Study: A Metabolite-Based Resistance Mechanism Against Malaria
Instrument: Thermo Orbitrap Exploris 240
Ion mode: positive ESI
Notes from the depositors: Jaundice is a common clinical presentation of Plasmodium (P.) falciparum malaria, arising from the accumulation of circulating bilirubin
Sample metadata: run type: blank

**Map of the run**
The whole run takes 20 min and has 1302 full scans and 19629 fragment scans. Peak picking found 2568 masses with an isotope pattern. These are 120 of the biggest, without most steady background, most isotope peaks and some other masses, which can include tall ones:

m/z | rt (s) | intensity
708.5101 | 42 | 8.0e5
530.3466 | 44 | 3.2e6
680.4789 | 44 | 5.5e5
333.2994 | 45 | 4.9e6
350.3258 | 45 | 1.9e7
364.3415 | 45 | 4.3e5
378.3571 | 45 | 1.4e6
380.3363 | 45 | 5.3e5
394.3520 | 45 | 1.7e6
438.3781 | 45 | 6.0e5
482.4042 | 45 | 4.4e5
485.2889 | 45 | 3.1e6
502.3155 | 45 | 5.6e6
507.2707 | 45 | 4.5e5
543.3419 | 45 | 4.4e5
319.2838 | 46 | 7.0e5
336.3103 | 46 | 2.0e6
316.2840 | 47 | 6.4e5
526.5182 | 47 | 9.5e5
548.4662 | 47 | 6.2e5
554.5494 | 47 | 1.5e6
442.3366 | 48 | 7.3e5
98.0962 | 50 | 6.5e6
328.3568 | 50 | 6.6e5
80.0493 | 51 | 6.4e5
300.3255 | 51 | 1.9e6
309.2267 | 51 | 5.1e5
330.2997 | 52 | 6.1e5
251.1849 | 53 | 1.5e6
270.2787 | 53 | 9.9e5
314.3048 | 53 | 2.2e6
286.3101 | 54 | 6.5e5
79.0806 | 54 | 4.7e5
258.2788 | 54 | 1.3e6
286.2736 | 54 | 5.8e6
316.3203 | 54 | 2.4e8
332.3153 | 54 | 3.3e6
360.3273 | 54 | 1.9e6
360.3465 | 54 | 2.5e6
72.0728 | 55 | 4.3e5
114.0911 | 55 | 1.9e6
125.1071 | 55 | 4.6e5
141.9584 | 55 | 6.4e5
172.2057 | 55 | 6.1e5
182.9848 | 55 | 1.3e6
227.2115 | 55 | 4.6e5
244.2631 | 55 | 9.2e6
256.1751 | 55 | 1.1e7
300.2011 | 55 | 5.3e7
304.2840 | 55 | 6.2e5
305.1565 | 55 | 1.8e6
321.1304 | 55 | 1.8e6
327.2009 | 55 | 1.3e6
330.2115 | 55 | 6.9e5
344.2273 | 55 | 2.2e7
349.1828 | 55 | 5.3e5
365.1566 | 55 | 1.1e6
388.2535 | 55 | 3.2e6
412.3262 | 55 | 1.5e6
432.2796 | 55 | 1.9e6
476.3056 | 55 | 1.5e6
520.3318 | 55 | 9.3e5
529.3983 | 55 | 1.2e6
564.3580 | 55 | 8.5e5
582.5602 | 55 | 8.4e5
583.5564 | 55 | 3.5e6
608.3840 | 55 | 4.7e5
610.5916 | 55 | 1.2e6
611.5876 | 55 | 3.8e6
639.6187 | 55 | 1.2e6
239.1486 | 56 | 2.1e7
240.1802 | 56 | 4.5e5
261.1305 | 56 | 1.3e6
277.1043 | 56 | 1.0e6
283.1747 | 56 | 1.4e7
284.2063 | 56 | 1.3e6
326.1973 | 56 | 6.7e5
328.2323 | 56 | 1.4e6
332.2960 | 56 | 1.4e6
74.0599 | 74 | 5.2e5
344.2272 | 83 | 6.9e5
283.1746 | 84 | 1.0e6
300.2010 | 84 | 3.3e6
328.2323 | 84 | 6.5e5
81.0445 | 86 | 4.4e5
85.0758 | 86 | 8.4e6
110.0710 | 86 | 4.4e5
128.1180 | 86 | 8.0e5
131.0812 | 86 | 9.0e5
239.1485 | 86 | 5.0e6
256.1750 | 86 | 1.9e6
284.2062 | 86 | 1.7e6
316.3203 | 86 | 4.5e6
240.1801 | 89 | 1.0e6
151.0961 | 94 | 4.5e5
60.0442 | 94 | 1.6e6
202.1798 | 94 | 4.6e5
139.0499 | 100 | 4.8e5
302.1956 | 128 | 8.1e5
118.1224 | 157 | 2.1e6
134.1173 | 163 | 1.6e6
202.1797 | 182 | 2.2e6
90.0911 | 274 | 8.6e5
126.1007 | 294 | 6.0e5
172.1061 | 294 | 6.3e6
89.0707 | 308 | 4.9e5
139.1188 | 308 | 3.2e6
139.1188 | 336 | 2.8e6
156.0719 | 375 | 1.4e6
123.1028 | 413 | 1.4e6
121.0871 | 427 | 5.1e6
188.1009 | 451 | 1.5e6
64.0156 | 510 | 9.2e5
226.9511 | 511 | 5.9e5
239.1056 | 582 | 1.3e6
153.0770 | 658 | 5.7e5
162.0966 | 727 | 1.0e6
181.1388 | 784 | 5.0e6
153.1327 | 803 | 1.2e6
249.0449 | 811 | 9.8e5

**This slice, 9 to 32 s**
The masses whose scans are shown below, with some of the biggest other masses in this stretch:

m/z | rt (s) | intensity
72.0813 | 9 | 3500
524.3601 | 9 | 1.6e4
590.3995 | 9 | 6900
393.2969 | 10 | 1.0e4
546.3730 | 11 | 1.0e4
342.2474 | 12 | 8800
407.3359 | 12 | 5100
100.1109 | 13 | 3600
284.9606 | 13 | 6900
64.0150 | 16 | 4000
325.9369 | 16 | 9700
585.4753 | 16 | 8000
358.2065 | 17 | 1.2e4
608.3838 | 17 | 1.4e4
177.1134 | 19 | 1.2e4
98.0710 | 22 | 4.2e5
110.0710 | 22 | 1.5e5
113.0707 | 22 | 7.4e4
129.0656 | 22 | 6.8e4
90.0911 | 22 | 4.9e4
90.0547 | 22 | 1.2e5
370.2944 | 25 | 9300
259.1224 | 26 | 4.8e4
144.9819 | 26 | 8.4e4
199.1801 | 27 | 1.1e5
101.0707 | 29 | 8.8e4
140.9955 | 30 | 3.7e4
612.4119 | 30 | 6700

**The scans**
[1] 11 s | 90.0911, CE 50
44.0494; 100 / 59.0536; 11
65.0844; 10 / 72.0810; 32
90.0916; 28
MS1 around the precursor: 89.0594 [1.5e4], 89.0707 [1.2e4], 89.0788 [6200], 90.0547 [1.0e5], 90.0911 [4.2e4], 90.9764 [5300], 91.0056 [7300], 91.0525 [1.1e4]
C4H12NO+; most likely C4H11NO as [M+H]+. No structure assigned. Likely class: Organonitrogen compounds.
Peak assignments:
  44.0494 C2H6N+ (loss of C2H6O)
  72.0810 C4H10N+ (loss of H2O)
  90.0916 C4H12NO+ precursor
Candidates for C4H11NO [M+H]+, with the chance of each:
  Dimethylethanolamine, CN(C)CCO, p=0.38
  2-(ethylamino)ethanol, CCNCCO, p=0.12
  3-(methylamino)propan-1-ol, CNCCCO, p=0.04
  other, p=0.46

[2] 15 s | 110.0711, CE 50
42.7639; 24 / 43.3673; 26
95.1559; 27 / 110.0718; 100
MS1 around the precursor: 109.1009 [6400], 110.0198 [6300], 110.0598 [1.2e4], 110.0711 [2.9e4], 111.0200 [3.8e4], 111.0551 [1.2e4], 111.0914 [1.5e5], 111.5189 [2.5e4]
Ion formula C5H8N3+; adduct and structure open. This scan alone may not settle the call.

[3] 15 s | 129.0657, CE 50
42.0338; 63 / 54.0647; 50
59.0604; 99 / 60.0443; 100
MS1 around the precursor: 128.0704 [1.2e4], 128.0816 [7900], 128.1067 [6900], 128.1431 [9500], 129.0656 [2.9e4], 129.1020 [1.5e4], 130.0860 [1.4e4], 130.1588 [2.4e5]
C5H9N2O2+; most likely C5H8N2O2 as [M+H]+. No structure assigned.
Peak assignments:
  42.0338 C2H4N+ (loss of C3H5NO2)
  59.0604 C2H7N2+ (loss of C3H2O2)
  60.0443 C2H6NO+ (loss of C3H3NO)

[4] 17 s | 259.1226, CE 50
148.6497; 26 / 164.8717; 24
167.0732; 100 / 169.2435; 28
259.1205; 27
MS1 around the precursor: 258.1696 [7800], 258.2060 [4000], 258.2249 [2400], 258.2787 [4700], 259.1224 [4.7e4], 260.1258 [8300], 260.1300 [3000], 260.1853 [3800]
Ion formula probably C18H15N2+. This scan alone may not settle the call.
Peak assignments:
  167.0732 C12H9N+•
  259.1205 C18H15N2+ precursor

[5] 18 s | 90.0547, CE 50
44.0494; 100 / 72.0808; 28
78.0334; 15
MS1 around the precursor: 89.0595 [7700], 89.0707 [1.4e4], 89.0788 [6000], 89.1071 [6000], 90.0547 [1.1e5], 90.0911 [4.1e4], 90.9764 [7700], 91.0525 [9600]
Ion formula C3H8NO2+; adduct and structure open.
Peak assignments:
  44.0494 C2H6N+ (loss of CH2O2)
Candidates for C3H7NO2 [M+H]+, with the chance of each:
  Alanine, CC(N)C(=O)O, p=0.09
  Sarcosine, CNCC(=O)O, p=0.04
  other, p=0.87

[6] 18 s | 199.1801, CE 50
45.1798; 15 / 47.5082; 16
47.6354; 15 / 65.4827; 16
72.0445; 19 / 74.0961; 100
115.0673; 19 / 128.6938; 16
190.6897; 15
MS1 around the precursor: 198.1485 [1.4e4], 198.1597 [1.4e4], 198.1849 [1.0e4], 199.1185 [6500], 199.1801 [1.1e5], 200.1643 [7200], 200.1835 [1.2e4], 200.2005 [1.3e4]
Ion formula C11H23N2O+; adduct and structure open.
Peak assignments:
  72.0445 C3H6NO+
  74.0961 C4H12N+

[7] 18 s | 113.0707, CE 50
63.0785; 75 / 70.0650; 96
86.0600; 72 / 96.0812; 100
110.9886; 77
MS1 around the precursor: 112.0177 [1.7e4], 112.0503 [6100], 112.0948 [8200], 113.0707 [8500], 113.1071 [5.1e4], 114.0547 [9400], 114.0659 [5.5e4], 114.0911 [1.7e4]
Ion formula probably C5H9N2O+. The spectrum may be mixed.

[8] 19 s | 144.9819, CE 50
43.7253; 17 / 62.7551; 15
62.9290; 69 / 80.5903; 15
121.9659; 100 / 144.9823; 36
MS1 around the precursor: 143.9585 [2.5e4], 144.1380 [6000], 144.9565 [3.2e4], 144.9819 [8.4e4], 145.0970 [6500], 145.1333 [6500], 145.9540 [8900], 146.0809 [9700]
Likely inorganic or metal-containing ion.

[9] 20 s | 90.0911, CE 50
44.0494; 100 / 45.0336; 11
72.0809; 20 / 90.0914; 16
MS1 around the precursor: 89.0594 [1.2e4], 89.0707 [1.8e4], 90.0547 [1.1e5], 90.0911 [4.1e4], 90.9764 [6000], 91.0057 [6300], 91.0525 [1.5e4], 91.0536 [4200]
C4H12NO+; most likely C4H11NO as [M+H]+. No structure assigned. Likely class: Organonitrogen compounds.
Peak assignments:
  44.0494 C2H6N+ (loss of C2H6O)
  45.0336 C2H5O+ (loss of C2H7N)
  72.0809 C4H10N+ (loss of H2O)
  90.0914 C4H12NO+ precursor
Candidates for C4H11NO [M+H]+, with the chance of each:
  Dimethylethanolamine, CN(C)CCO, p=0.30
  2-(ethylamino)ethanol, CCNCCO, p=0.29
  other, p=0.41

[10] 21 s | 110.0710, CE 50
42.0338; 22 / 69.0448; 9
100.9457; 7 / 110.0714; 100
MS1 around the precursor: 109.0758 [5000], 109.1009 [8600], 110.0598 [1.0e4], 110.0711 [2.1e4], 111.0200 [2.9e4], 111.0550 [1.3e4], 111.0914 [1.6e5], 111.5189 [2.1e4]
Ion formula C5H8N3+; adduct and structure open.
Peak assignments:
  42.0338 C2H4N+ (loss of C3H4N2)
  69.0448 C3H5N2+ (loss of C2H3N)
  110.0714 C5H8N3+ precursor

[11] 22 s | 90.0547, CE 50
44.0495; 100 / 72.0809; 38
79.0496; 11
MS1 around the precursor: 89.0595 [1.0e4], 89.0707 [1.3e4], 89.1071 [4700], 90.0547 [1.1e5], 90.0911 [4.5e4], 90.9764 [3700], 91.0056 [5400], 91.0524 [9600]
Ion formula C3H8NO2+; adduct and structure open.
Peak assignments:
  44.0495 C2H6N+ (loss of CH2O2)

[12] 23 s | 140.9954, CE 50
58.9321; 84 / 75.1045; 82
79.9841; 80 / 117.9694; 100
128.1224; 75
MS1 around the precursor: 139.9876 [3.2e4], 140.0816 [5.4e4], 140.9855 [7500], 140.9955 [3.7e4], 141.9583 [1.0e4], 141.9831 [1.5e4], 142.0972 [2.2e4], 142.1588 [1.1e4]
Likely inorganic or metal-containing ion.

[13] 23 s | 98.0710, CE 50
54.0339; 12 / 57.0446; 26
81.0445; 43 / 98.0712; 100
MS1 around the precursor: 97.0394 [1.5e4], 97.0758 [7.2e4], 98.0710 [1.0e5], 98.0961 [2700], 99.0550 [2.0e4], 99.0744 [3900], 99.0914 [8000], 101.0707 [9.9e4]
Ion formula C4H8N3+; adduct and structure open.
Peak assignments:
  54.0339 C3H4N+ (loss of CH4N2)
  57.0446 C2H5N2+ (loss of C2H3N)
  81.0445 C4H5N2+ (loss of NH3)
  98.0712 C4H8N3+ precursor

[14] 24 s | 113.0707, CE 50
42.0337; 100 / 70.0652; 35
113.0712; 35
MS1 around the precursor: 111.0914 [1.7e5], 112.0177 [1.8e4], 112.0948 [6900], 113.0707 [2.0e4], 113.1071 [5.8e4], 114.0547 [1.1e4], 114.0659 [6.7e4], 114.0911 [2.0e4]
Ion formula C5H9N2O+; adduct and structure open.
Peak assignments:
  42.0337 C2H4N+ (loss of C3H5NO)
  70.0652 C4H8N+ (loss of HNCO)
  113.0712 C5H9N2O+ precursor

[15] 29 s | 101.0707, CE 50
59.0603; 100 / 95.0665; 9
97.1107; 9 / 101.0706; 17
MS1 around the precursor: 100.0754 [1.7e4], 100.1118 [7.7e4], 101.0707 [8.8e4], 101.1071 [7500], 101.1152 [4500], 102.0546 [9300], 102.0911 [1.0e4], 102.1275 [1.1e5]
Ion formula C4H9N2O+; adduct and structure open.
Peak assignments:
  59.0603 C2H7N2+ (loss of C2H2O)
  101.0706 C4H9N2O+ precursor

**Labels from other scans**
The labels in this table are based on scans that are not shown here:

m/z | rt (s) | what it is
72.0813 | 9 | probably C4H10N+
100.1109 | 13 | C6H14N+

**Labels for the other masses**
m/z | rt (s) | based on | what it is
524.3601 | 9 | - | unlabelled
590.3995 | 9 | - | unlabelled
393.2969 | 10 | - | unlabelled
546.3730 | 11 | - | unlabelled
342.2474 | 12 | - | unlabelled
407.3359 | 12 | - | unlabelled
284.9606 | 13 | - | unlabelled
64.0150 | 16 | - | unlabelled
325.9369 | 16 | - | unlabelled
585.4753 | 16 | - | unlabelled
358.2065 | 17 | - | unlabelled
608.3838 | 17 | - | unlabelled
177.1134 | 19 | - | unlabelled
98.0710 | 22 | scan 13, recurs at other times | C4H8N3+ (perhaps background, or a peak's tail)
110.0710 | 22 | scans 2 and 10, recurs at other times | probably C5H8N3+ (perhaps background, or a peak's tail)
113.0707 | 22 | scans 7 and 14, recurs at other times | tentatively C5H9N2O+ (the spectrum may be mixed) (perhaps background, or a peak's tail)
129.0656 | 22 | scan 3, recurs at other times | probably C5H8N2O2 [M+H]+ (perhaps background, or a peak's tail)
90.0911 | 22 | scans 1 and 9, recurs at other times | probably C4H11NO [M+H]+ (perhaps background, or a peak's tail)
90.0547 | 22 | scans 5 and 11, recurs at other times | C3H8NO2+ (perhaps background, or a peak's tail)
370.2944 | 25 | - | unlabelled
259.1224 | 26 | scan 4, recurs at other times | tentatively C18H15N2+ (perhaps background, or a peak's tail)
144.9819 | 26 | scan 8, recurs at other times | probably an inorganic or metal-containing ion (perhaps background, or a peak's tail)
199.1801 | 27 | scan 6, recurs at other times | C11H23N2O+ (perhaps background, or a peak's tail)
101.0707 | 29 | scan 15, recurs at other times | C4H9N2O+ (perhaps background, or a peak's tail)
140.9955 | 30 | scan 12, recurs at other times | probably an inorganic or metal-containing ion (perhaps background, or a peak's tail)
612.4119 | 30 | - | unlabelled